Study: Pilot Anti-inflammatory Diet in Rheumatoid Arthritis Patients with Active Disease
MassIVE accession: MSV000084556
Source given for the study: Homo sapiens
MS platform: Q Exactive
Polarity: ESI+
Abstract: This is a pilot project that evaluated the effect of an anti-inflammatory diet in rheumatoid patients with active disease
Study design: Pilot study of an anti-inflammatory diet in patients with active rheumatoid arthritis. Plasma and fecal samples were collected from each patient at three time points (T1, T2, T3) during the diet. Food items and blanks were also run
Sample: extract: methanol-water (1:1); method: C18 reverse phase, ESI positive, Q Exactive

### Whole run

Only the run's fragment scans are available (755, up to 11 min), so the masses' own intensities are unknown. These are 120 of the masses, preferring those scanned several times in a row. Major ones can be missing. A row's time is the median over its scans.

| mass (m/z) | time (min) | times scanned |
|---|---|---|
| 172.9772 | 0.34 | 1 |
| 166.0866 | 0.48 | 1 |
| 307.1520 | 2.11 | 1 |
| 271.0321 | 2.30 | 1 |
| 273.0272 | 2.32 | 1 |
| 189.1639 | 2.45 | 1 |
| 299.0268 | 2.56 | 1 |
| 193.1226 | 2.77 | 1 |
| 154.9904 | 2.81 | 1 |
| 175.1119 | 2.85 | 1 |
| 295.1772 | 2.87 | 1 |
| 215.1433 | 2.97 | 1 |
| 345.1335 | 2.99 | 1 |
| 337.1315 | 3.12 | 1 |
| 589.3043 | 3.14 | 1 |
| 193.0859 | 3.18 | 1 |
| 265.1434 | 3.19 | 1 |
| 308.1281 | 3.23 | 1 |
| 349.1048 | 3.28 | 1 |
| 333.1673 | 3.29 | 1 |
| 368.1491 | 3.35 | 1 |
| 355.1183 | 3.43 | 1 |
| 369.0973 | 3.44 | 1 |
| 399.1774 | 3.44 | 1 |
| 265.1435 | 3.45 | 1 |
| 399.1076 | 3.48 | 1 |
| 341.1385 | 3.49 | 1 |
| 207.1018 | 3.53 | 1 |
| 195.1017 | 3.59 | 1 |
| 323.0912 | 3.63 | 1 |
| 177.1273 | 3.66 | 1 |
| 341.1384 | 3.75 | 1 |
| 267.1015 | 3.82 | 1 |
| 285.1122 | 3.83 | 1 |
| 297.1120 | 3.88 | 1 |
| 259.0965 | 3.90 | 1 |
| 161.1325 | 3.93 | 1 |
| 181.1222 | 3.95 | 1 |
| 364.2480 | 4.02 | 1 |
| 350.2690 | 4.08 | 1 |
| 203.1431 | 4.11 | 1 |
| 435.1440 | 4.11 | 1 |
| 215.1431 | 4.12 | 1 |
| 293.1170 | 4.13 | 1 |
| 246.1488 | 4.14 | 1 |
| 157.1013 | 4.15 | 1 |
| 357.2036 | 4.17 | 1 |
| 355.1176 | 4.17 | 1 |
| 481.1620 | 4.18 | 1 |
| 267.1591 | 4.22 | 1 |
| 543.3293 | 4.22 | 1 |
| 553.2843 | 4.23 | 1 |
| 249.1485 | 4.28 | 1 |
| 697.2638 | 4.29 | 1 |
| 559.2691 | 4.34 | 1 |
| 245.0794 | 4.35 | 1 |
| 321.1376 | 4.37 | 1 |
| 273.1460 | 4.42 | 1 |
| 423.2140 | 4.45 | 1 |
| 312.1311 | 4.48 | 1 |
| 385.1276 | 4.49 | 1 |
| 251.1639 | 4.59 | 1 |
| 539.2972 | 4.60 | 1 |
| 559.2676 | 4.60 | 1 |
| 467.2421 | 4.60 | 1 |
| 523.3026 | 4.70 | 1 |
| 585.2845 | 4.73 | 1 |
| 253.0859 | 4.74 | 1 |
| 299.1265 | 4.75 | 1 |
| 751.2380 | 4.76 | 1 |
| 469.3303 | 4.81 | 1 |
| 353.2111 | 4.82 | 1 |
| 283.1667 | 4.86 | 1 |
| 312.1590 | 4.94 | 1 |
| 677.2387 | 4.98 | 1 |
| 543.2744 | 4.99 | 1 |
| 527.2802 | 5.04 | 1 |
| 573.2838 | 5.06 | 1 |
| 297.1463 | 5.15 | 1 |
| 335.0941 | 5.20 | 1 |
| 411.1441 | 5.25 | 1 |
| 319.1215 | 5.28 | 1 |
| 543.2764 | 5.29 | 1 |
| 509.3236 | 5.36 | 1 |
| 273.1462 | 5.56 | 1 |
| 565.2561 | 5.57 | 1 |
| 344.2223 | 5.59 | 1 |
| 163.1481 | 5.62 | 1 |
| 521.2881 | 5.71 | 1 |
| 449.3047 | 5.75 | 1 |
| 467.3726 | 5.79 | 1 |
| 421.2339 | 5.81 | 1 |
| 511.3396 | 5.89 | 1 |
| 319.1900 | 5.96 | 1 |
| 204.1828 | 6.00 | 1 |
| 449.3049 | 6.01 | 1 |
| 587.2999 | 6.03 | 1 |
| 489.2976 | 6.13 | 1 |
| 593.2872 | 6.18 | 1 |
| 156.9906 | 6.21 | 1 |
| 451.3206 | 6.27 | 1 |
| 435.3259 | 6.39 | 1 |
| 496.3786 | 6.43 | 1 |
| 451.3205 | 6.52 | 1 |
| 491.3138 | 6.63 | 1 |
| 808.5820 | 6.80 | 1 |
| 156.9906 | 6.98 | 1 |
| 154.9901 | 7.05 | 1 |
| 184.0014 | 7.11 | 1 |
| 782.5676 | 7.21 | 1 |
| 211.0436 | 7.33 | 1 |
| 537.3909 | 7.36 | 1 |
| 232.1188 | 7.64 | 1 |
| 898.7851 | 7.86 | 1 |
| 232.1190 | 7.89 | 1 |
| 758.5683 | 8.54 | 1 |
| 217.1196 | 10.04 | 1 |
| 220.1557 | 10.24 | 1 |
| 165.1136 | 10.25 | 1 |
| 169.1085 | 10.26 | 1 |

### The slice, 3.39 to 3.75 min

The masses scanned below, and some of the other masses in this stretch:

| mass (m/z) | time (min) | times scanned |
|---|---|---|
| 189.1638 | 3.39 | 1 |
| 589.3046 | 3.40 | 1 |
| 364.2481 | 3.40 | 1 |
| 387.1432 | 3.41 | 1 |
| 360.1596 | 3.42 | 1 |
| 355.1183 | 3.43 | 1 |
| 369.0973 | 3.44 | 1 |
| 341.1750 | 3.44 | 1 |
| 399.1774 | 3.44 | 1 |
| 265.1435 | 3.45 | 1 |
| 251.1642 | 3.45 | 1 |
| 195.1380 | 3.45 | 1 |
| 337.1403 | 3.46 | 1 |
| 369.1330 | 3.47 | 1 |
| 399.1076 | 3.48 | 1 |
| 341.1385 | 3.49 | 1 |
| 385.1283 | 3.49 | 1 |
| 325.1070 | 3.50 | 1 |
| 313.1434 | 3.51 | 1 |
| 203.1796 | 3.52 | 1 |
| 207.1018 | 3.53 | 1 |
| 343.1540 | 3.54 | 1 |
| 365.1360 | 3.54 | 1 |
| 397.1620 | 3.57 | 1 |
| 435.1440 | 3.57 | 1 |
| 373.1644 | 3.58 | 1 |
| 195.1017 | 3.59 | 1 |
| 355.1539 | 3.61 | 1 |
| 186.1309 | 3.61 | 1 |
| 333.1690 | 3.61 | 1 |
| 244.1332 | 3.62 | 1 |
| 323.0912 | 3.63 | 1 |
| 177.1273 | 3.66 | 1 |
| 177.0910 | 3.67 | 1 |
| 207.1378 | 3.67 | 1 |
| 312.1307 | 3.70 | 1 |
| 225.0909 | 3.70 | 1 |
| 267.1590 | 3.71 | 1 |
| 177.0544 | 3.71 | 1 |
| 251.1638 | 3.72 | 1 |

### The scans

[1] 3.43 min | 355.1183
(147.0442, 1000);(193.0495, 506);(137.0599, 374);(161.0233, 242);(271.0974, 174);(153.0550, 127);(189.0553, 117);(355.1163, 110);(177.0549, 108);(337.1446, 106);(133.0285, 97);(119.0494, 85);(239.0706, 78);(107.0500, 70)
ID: Level 3: related to the [M+H]+ ion of Demethoxycurcumin, COc1cc(C=CC(=O)CC(=O)C=Cc2ccc(O)cc2)ccc1O, with +O (+15.9949 Da). 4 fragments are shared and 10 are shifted. So [M+H]+ of C20H18O6. The link is tentative.
Peak assignments:
m/z 107.0500 C7H7O+
m/z 119.0494 C8H7O+
m/z 133.0285 C8H5O2+
m/z 137.0599 C8H9O2+
m/z 147.0442 C9H7O2+
m/z 153.0550 C8H9O3+
m/z 161.0233 C9H5O3+ (loss of C11H14O3)
m/z 177.0549 C10H9O3+ (loss of C10H10O3)
m/z 189.0553 C11H9O3+ (loss of C9H10O3)
m/z 193.0495 C10H9O4+ (loss of C10H10O2)
m/z 239.0706 C15H11O3+ (loss of C5H8O3)
m/z 271.0974 C16H15O4+ (loss of C4H4O2)
m/z 355.1163 C20H19O6+ (precursor)

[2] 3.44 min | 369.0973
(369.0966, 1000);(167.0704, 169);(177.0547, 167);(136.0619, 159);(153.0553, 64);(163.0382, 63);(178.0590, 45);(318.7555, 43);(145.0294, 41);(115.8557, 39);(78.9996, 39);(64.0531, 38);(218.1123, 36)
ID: Small ions: 153.0553 C8H9O3+, 136.0619 C5H6N5+. Ranked ion formulas (unconfirmed): C13H17N6O5S+ 0.19. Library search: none.

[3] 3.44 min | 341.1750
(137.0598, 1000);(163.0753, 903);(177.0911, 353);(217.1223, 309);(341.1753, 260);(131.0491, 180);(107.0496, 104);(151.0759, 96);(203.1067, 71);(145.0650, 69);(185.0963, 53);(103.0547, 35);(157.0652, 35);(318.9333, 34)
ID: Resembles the [M+H-2H2O]+ spectrum of Secoisolariciresinol (COc1cc(CC(CO)C(CO)Cc2ccc(O)c(OC)c2)ccc1O, m/z 327.1591); the precursor differs by +CH2. 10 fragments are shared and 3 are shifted. That gives C21H25O4+. The link is tentative.
Peak assignments:
m/z 103.0547 C8H7+
m/z 107.0496 C7H7O+
m/z 131.0491 C9H7O+
m/z 137.0598 C8H9O2+
m/z 145.0650 C10H9O+ (loss of C11H16O3)
m/z 151.0759 C9H11O2+ (loss of C12H14O2)
m/z 157.0652 C11H9O+ (loss of C10H16O3)
m/z 163.0753 C10H11O2+ (loss of C11H14O2)
m/z 177.0911 C11H13O2+ (loss of C10H12O2)
m/z 185.0963 C13H13O+ (loss of C8H12O3)
m/z 203.1067 C13H15O2+ (loss of C8H10O2)
m/z 217.1223 C14H17O2+ (loss of C7H8O2)
m/z 341.1753 C21H25O4+ (precursor)

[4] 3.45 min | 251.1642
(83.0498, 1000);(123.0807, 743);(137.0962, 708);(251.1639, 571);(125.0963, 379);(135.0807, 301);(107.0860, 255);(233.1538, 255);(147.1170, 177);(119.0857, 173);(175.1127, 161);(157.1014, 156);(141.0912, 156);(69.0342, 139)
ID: Ion formula C15H23O3+; adduct and structure open. Confidence 1.00.
Peak assignments:
m/z 69.0342 C4H5O+ (loss of C11H18O2)
m/z 83.0498 C5H7O+ (loss of C10H16O2)
m/z 107.0860 C8H11+ (loss of C7H12O3)
m/z 119.0857 C9H11+ (loss of C6H12O3)
m/z 123.0807 C8H11O+ (loss of C7H12O2)
m/z 125.0963 C8H13O+ (loss of C7H10O2)
m/z 135.0807 C9H11O+ (loss of C6H12O2)
m/z 137.0962 C9H13O+ (loss of C6H10O2)
m/z 141.0912 C8H13O2+ (loss of C7H10O)
m/z 147.1170 C11H15+ (loss of C4H8O3)
m/z 157.1014 C12H13+
m/z 175.1127 C12H15O+ (loss of C3H8O2)
m/z 233.1538 C15H21O2+ (loss of H2O)
m/z 251.1639 C15H23O3+ (precursor)

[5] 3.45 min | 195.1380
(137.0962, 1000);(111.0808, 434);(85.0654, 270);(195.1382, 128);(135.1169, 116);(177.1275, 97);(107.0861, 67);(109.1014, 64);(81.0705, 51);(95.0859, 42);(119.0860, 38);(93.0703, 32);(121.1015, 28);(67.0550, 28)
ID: Ion formula C12H19O2+; adduct and structure open. Confidence 1.00.
Peak assignments:
m/z 81.0705 C6H9+ (loss of C6H10O2)
m/z 85.0654 C5H9O+ (loss of C7H10O)
m/z 95.0859 C7H11+ (loss of C5H8O2)
m/z 107.0861 C8H11+ (loss of C4H8O2)
m/z 109.1014 C8H13+ (loss of C4H6O2)
m/z 111.0808 C7H11O+ (loss of C5H8O)
m/z 135.1169 C10H15+ (loss of C2H4O2)
m/z 137.0962 C9H13O+ (loss of C3H6O)
m/z 177.1275 C12H17O+ (loss of H2O)
m/z 195.1382 C12H19O2+ (precursor)
Chance of each structure for C12H18O2 [M+H]+:
3,4,4-trimethyl-5-(2-oxopropyl)cyclohex-2-en-1-one, CC(=O)CC1CC(=O)C=C(C)C1(C)C 11%
7,7-dimethyl-1-(2-oxopropyl)bicyclo[2.2.1]heptan-2-one, CC(=O)CC12CCC(CC1=O)C2(C)C 7%
something else 82%

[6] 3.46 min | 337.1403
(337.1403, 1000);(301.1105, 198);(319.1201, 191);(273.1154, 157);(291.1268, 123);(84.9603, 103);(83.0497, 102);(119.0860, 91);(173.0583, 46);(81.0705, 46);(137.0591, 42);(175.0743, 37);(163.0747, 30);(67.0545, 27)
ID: Ion formula probably C19H22NaO4+. This ion alone may not settle the call.

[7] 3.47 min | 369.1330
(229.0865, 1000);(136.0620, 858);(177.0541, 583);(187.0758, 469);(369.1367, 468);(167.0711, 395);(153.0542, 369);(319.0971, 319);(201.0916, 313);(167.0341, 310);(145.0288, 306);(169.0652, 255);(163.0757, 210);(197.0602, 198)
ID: Ion formula probably C21H21O6+. Confidence 0.74.
Peak assignments:
m/z 145.0288 C9H5O2+
m/z 153.0542 C8H9O3+
m/z 163.0757 C10H11O2+
m/z 167.0341 C8H7O4+
m/z 167.0711 C9H11O3+
m/z 169.0652 C12H9O+
m/z 177.0541 C10H9O3+ (loss of C11H12O3)
m/z 187.0758 C12H11O2+ (loss of C9H10O4)
m/z 197.0602 C13H9O2+ (loss of C8H12O4)
m/z 201.0916 C13H13O2+ (loss of C8H8O4)
m/z 229.0865 C14H13O3+ (loss of C7H8O3)
m/z 319.0971 C20H15O4+
m/z 369.1367 C21H21O6+ (precursor)

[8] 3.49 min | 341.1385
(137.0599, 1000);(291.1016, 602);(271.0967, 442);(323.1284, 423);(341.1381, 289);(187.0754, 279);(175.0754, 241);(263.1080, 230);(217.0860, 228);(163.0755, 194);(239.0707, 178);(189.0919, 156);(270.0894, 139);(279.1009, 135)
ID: Ion formula C20H21O5+; adduct and structure open. Confidence 1.00.
Peak assignments:
m/z 137.0599 C8H9O2+
m/z 163.0755 C10H11O2+ (loss of C10H10O3)
m/z 175.0754 C11H11O2+ (loss of C9H10O3)
m/z 187.0754 C12H11O2+ (loss of C8H10O3)
m/z 189.0919 C12H13O2+ (loss of C8H8O3)
m/z 217.0860 C13H13O3+ (loss of C7H8O2)
m/z 239.0707 C15H11O3+ (loss of C5H10O2)
m/z 263.1080 C18H15O2+ (loss of C2H6O3)
m/z 270.0894 C16H14O4+•
m/z 271.0967 C16H15O4+ (loss of C4H6O)
m/z 279.1009 C18H15O3+ (loss of C2H6O2)
m/z 291.1016 C19H15O3+
m/z 323.1284 C20H19O4+ (loss of H2O)
m/z 341.1381 C20H21O5+ (precursor)

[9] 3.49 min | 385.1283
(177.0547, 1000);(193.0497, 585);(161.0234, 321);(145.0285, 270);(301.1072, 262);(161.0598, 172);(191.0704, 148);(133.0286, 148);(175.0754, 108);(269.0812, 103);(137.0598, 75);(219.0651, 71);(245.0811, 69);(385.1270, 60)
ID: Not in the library, but it fragments like Demethoxycurcumin (COc1cc(C=CC(=O)CC(=O)C=Cc2ccc(O)cc2)ccc1O) offset by +46.0055 = +CH2O2. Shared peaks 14, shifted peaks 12. Ion C21H21O7+, neutral C21H20O7. Treat the relationship as a lead only.
Peak assignments:
m/z 137.0598 C8H9O2+
m/z 145.0285 C9H5O2+
m/z 161.0598 C10H9O2+
m/z 175.0754 C11H11O2+
m/z 177.0547 C10H9O3+
m/z 191.0704 C11H11O3+ (loss of C10H10O4)
m/z 193.0497 C10H9O4+ (loss of C11H12O3)
m/z 219.0651 C12H11O4+ (loss of C9H10O3)
m/z 245.0811 C14H13O4+ (loss of C7H8O3)
m/z 269.0812 C16H13O4+ (loss of C5H8O3)
m/z 301.1072 C17H17O5+ (loss of C4H4O2)
m/z 385.1270 C21H21O7+ (precursor)

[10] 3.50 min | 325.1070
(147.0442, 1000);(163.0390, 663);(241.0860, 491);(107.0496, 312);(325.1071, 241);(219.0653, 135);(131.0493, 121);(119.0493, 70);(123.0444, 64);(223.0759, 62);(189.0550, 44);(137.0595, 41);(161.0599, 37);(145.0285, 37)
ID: [M+H]+ of C19H16O5; a weak lead is O=C(C=Cc1ccc(O)cc1)CC(=O)C=Cc1ccc(O)c(O)c1 or something close to it. Confidence 0.52. Likely class: Diarylheptanoids.
Peak assignments:
m/z 107.0496 C7H7O+
m/z 119.0493 C8H7O+
m/z 123.0444 C7H7O2+
m/z 131.0493 C9H7O+ (loss of C10H10O4)
m/z 137.0595 C8H9O2+ (loss of C11H8O3)
m/z 147.0442 C9H7O2+ (loss of C10H10O3)
m/z 163.0390 C9H7O3+ (loss of C10H10O2)
m/z 189.0550 C11H9O3+ (loss of C8H8O2)
m/z 219.0653 C12H11O4+ (loss of C7H6O)
m/z 223.0759 C15H11O2+ (loss of C4H6O3)
m/z 241.0860 C15H13O3+ (loss of C4H4O2)
m/z 325.1071 C19H17O5+ (precursor)
Chance of each structure for C19H16O5 [M+H]+:
O=C(C=Cc1ccc(O)cc1)CC(=O)C=Cc1ccc(O)c(O)c1 32%
O=C(C=Cc1ccccc1O)C=C(O)C=Cc1ccc(O)c(O)c1 6%
O=C(C=Cc1ccc(O)cc1)CC(=O)C=Cc1c(O)cccc1O 4%
something else 58%

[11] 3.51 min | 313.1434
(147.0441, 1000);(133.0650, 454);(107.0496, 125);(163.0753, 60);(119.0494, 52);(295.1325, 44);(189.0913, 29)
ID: Ion formula C19H21O4+; adduct and structure open. Confidence 1.00. Likely class: Diarylheptanoids.
Peak assignments:
m/z 107.0496 C7H7O+
m/z 119.0494 C8H7O+ (loss of C11H14O3)
m/z 133.0650 C9H9O+ (loss of C10H12O3)
m/z 147.0441 C9H7O2+ (loss of C10H14O2)
m/z 163.0753 C10H11O2+ (loss of C9H10O2)
m/z 295.1325 C19H19O3+ (loss of H2O)

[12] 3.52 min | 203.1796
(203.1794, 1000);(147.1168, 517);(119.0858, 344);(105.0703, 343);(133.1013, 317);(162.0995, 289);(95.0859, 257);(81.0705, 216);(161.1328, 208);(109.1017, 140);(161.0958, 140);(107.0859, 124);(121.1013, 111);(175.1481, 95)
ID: Ion formula C15H23+; adduct and structure open. Confidence 1.00.
Peak assignments:
m/z 81.0705 C6H9+ (loss of C9H14)
m/z 95.0859 C7H11+ (loss of C8H12)
m/z 105.0703 C8H9+ (loss of C7H14)
m/z 107.0859 C8H11+ (loss of C7H12)
m/z 109.1017 C8H13+ (loss of C7H10)
m/z 119.0858 C9H11+ (loss of C6H12)
m/z 121.1013 C9H13+ (loss of C6H10)
m/z 133.1013 C10H13+ (loss of C5H10)
m/z 147.1168 C11H15+ (loss of C4H8)
m/z 161.1328 C12H17+ (loss of C3H6)
m/z 175.1481 C13H19+ (loss of C2H4)
m/z 203.1794 C15H23+ (precursor)

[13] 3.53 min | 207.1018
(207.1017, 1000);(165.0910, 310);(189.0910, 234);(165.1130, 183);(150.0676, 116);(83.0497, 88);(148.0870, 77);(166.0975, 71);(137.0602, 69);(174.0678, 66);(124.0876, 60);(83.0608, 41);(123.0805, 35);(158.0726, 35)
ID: Ion C12H15O3+, likely [M+H]+ of C12H14O3; structure open. Confidence 0.77.
Peak assignments:
m/z 83.0497 C5H7O+ (loss of C7H8O2)
m/z 123.0805 C8H11O+ (loss of C4H4O2)
m/z 137.0602 C8H9O2+ (loss of C4H6O)
m/z 150.0676 C9H10O2+•
m/z 158.0726 C11H10O+•
m/z 165.0910 C10H13O2+ (loss of C2H2O)
m/z 174.0678 C11H10O2+•
m/z 189.0910 C12H13O2+ (loss of H2O)
m/z 207.1017 C12H15O3+ (precursor)

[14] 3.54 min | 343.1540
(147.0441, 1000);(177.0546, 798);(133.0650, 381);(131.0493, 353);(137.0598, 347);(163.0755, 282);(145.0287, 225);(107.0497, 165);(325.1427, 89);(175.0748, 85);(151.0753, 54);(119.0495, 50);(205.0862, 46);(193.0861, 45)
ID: Ion formula C20H23O5+; adduct and structure open. Confidence 1.00.
Peak assignments:
m/z 107.0497 C7H7O+
m/z 119.0495 C8H7O+
m/z 131.0493 C9H7O+
m/z 133.0650 C9H9O+
m/z 137.0598 C8H9O2+
m/z 145.0287 C9H5O2+ (loss of C11H18O3)
m/z 147.0441 C9H7O2+ (loss of C11H16O3)
m/z 151.0753 C9H11O2+ (loss of C11H12O3)
m/z 163.0755 C10H11O2+ (loss of C10H12O3)
m/z 175.0748 C11H11O2+ (loss of C9H12O3)
m/z 177.0546 C10H9O3+ (loss of C10H14O2)
m/z 193.0861 C11H13O3+ (loss of C9H10O2)
m/z 205.0862 C12H13O3+ (loss of C8H10O2)
m/z 325.1427 C20H21O4+ (loss of H2O)

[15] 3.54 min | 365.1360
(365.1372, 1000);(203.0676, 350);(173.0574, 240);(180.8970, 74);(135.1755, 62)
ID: Ion formula probably C20H22NaO5+. Confidence 0.85.
Peak assignments:
m/z 173.0574 C9H10NaO2+ (loss of C11H12O3)
m/z 203.0676 C10H12NaO3+ (loss of C10H10O2)
m/z 365.1372 C20H22NaO5+ (precursor)

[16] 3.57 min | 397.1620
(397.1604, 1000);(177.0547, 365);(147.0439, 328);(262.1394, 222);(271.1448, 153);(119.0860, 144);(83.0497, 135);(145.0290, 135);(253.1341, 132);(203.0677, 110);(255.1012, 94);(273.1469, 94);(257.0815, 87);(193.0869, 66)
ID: Small ions: 119.0860 C9H11+, 83.0497 C5H7O+. No confident formula. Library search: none.

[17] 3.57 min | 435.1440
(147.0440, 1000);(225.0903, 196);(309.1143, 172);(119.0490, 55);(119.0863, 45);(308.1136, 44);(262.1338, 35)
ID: No confident formula. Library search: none.

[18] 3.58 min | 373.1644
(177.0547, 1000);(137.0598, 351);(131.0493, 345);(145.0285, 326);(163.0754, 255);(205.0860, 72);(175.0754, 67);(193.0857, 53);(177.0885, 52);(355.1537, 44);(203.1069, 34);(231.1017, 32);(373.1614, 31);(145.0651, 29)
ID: Ion formula C21H25O6+; adduct and structure open. Confidence 1.00. Likely class: Diarylheptanoids.
Peak assignments:
m/z 131.0493 C9H7O+
m/z 137.0598 C8H9O2+
m/z 145.0285 C9H5O2+
m/z 163.0754 C10H11O2+
m/z 175.0754 C11H11O2+ (loss of C10H14O4)
m/z 177.0547 C10H9O3+ (loss of C11H16O3)
m/z 193.0857 C11H13O3+ (loss of C10H12O3)
m/z 205.0860 C12H13O3+ (loss of C9H12O3)
m/z 355.1537 C21H23O5+ (loss of H2O)
m/z 373.1614 C21H25O6+ (precursor)

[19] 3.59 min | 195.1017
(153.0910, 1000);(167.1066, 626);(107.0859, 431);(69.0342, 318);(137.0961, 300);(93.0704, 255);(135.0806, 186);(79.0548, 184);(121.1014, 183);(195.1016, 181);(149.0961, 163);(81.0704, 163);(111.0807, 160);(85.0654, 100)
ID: Ion C11H15O3+, likely [M+H]+ of C11H14O3; structure open. Confidence 0.79.
Peak assignments:
m/z 69.0342 C4H5O+ (loss of C7H10O2)
m/z 79.0548 C6H7+ (loss of C5H8O3)
m/z 81.0704 C6H9+ (loss of C5H6O3)
m/z 85.0654 C5H9O+ (loss of C6H6O2)
m/z 93.0704 C7H9+ (loss of C4H6O3)
m/z 107.0859 C8H11+ (loss of C3H4O3)
m/z 111.0807 C7H11O+ (loss of C4H4O2)
m/z 121.1014 C9H13+ (loss of C2H2O3)
m/z 135.0806 C9H11O+ (loss of C2H4O2)
m/z 137.0961 C9H13O+ (loss of C2H2O2)
m/z 149.0961 C10H13O+ (loss of CH2O2)
m/z 153.0910 C9H13O2+ (loss of C2H2O)
m/z 167.1066 C10H15O2+ (loss of CO)
m/z 195.1016 C11H15O3+ (precursor)

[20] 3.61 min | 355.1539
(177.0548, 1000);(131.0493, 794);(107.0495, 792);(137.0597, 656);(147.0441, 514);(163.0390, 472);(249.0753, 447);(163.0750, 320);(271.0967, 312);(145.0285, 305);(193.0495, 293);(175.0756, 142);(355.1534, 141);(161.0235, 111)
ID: Ion formula C21H23O5+; adduct and structure open. Confidence 0.99.
Peak assignments:
m/z 107.0495 C7H7O+
m/z 131.0493 C9H7O+
m/z 137.0597 C8H9O2+
m/z 145.0285 C9H5O2+
m/z 147.0441 C9H7O2+
m/z 161.0235 C9H5O3+ (loss of C12H18O2)
m/z 163.0390 C9H7O3+ (loss of C12H16O2)
m/z 163.0750 C10H11O2+ (loss of C11H12O3)
m/z 175.0756 C11H11O2+ (loss of C10H12O3)
m/z 177.0548 C10H9O3+ (loss of C11H14O2)
m/z 193.0495 C10H9O4+ (loss of C11H14O)
m/z 249.0753 C13H13O5+ (loss of C8H10)
m/z 271.0967 C16H15O4+ (loss of C5H8O)
m/z 355.1534 C21H23O5+ (precursor)

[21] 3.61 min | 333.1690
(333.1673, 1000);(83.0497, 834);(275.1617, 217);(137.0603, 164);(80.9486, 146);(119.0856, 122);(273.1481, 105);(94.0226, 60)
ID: Mass differences fit C2H4O2 to 273.1481. Ranked ion formulas (unconfirmed): C19H25O5+ 0.61. Top candidate: [M+H]+ of C19H24O5. If C19H25O5+: peaks explained: 273.1481 C17H21O3+, 137.0603 C8H9O2+, 119.0856 C9H11+, 83.0497 C5H7O+. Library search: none.

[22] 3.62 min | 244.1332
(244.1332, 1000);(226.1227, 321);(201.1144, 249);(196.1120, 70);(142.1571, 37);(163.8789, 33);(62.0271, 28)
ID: Ion formula C15H18NO2+; adduct and structure open. Confidence 0.96.
Peak assignments:
m/z 196.1120 C14H14N+ (loss of CH4O2)
m/z 201.1144 C13H15NO+•
m/z 226.1227 C15H16NO+ (loss of H2O)
m/z 244.1332 C15H18NO2+ (precursor)
Chance of each structure for C15H17NO2 [M+H]+:
CC(=O)Cc1cc(C)cc2cc(C)c(N)c(O)c12 11%
Sterostrein O, CC1(C)CC2=C(C1)C(C)(O)c1ccncc1C2=O 4%
something else 85%

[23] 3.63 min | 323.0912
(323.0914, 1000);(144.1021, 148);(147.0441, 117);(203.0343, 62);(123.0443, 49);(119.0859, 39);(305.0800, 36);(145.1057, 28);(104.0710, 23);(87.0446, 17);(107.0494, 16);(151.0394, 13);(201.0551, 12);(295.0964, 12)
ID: Ion C19H15O5+, likely [M+H]+ of C19H14O5; structure open.

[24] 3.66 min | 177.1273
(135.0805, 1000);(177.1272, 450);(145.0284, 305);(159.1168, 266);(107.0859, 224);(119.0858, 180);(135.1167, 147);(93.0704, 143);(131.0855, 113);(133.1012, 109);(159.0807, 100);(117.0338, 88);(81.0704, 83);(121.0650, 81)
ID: Ion formula C12H17O+; adduct and structure open. Confidence 1.00.
Peak assignments:
m/z 81.0704 C6H9+ (loss of C6H8O)
m/z 93.0704 C7H9+ (loss of C5H8O)
m/z 107.0859 C8H11+ (loss of C4H6O)
m/z 119.0858 C9H11+ (loss of C3H6O)
m/z 121.0650 C8H9O+ (loss of C4H8)
m/z 131.0855 C10H11+ (loss of C2H6O)
m/z 133.1012 C10H13+ (loss of C2H4O)
m/z 135.0805 C9H11O+ (loss of C3H6)
m/z 135.1167 C10H15+ (loss of C2H2O)
m/z 159.1168 C12H15+ (loss of H2O)
m/z 177.1272 C12H17O+ (precursor)

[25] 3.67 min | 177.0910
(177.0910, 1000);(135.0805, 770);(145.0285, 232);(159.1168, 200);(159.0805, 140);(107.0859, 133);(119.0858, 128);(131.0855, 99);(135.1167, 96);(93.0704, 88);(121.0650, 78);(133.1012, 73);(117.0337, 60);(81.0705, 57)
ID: Elutes with scan 19, and the two masses fit one molecule, C11H14O3, as [M+H]+ there and [M+H-H2O]+ here. That would make the ion C11H13O2+.
Peak assignments:
m/z 81.0705 C6H9+ (loss of C5H4O2)
m/z 93.0704 C7H9+ (loss of C4H4O2)
m/z 107.0859 C8H11+ (loss of C3H2O2)
m/z 117.0337 C8H5O+ (loss of C3H8O)
m/z 119.0858 C9H11+ (loss of C2H2O2)
m/z 121.0650 C8H9O+ (loss of C3H4O)
m/z 131.0855 C10H11+ (loss of CH2O2)
m/z 133.1012 C10H13+ (loss of CO2)
m/z 135.0805 C9H11O+ (loss of C2H2O)
m/z 159.0805 C11H11O+ (loss of H2O)
m/z 177.0910 C11H13O2+ (precursor)
Chance of each structure for C11H12O2 [M+H]+:
Cinnamyl acetate, CC(=O)OCC=Cc1ccccc1 15%
something else 85%

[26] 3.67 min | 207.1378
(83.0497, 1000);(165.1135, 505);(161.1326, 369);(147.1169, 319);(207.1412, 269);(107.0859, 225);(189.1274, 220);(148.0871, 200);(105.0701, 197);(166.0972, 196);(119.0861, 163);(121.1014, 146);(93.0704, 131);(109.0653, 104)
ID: Ion formula C13H19O2+; adduct and structure open. Confidence 0.98.
Peak assignments:
m/z 83.0497 C5H7O+ (loss of C8H12O)
m/z 93.0704 C7H9+ (loss of C6H10O2)
m/z 105.0701 C8H9+ (loss of C5H10O2)
m/z 107.0859 C8H11+ (loss of C5H8O2)
m/z 109.0653 C7H9O+ (loss of C6H10O)
m/z 119.0861 C9H11+ (loss of C4H8O2)
m/z 121.1014 C9H13+ (loss of C4H6O2)
m/z 147.1169 C11H15+ (loss of C2H4O2)
m/z 161.1326 C12H17+ (loss of CH2O2)
m/z 189.1274 C13H17O+ (loss of H2O)

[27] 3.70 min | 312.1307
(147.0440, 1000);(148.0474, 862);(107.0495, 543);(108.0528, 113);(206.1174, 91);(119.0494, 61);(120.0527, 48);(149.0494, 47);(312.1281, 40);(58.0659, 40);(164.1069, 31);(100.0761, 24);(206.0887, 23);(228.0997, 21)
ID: Ion formula probably C19H19O4+. The selected precursor is its M+1 isotope peak. Confidence 0.74.

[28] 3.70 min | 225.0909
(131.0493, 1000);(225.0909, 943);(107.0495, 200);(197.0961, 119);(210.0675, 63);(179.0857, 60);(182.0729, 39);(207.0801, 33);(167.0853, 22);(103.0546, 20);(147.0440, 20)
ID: Ion C15H13O2+, likely [M+H]+ of C15H12O2; structure open. Confidence 0.72.
Peak assignments:
m/z 107.0495 C7H7O+ (loss of C8H6O)
m/z 131.0493 C9H7O+ (loss of C6H6O)
m/z 179.0857 C14H11+ (loss of CH2O2)
m/z 197.0961 C14H13O+ (loss of CO)
m/z 225.0909 C15H13O2+ (precursor)

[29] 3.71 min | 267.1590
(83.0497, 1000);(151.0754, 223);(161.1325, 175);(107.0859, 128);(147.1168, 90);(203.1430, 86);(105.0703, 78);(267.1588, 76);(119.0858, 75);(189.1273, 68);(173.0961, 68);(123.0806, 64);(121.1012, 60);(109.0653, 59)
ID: Ion formula C15H23O4+; adduct and structure open. Confidence 1.00.
Peak assignments:
m/z 83.0497 C5H7O+ (loss of C10H16O3)
m/z 105.0703 C8H9+ (loss of C7H14O4)
m/z 107.0859 C8H11+ (loss of C7H12O4)
m/z 109.0653 C7H9O+ (loss of C8H14O3)
m/z 119.0858 C9H11+ (loss of C6H12O4)
m/z 121.1012 C9H13+ (loss of C6H10O4)
m/z 123.0806 C8H11O+ (loss of C7H12O3)
m/z 147.1168 C11H15+ (loss of C4H8O4)
m/z 151.0754 C9H11O2+ (loss of C6H12O2)
m/z 161.1325 C12H17+ (loss of C3H6O4)
m/z 173.0961 C12H13O+
m/z 189.1273 C13H17O+ (loss of C2H6O3)
m/z 203.1430 C14H19O+ (loss of CH2O2 + H2O)
m/z 267.1588 C15H23O4+ (precursor)

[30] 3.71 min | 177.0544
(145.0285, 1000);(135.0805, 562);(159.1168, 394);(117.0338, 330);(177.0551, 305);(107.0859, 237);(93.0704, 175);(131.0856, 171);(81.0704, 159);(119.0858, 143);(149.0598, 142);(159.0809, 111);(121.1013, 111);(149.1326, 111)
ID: Ion formula C10H9O3+; adduct and structure open. Possibly formed in the source.

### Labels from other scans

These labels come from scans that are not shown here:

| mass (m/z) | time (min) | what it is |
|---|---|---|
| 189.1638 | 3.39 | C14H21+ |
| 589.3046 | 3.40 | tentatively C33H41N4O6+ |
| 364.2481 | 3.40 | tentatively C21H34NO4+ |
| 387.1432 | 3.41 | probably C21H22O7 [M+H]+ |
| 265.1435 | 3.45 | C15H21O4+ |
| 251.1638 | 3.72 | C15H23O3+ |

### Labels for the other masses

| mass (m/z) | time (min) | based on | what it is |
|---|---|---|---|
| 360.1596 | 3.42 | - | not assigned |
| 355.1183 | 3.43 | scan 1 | probably C20H18O6 [M+H]+ |
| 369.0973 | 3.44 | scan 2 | not assigned |
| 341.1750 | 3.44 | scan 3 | C21H25O4+ |
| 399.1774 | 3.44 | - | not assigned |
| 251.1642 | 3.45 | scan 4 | C15H23O3+ |
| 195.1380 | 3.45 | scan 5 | C12H19O2+ |
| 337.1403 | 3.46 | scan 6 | tentatively C19H22NaO4+ |
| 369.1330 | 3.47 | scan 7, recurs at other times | tentatively C21H21O6+ (perhaps background, or a peak's tail) |
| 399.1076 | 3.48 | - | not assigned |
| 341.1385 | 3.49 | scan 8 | C20H21O5+ |
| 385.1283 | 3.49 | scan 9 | C21H21O7+ |
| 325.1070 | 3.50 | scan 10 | tentatively O=C(C=Cc1ccc(O)cc1)CC(=O)C=Cc1ccc(O)c(O)c1 or an isomer, C19H16O5 [M+H]+ |
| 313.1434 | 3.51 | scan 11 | C19H21O4+ |
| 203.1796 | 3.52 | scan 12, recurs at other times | C15H23+ (perhaps background, or a peak's tail) |
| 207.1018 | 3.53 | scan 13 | probably C12H14O3 [M+H]+ |
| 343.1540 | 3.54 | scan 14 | C20H23O5+ |
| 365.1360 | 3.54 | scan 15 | tentatively C20H22NaO5+ |
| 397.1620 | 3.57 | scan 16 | not assigned |
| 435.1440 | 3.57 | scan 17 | not assigned |
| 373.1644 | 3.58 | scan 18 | C21H25O6+ |
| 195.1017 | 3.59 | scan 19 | probably C11H14O3 [M+H]+ |
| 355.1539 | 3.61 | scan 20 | C21H23O5+ |
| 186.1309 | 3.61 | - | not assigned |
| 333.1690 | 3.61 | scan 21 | not assigned |
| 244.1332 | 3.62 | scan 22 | C15H18NO2+ |
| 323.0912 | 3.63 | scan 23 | probably C19H14O5 [M+H]+ |
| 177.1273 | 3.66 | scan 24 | C12H17O+ |
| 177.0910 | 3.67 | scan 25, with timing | probably [M+H-H2O]+ of the molecule that gives 195.1017 (C11H14O3) |
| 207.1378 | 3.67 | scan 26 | C13H19O2+ |
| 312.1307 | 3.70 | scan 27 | perhaps an isotope peak of C19H19O4+ |
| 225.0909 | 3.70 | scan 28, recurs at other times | probably C15H12O2 [M+H]+ (perhaps background, or a peak's tail) |
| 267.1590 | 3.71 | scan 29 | C15H23O4+ |
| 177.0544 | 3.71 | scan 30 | probably C10H9O3+ |

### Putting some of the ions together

- At 3.59 min, 2 masses probably come from one molecule, C11H14O3: 195.1017 [M+H]+ and 177.0910 [M+H-H2O]+.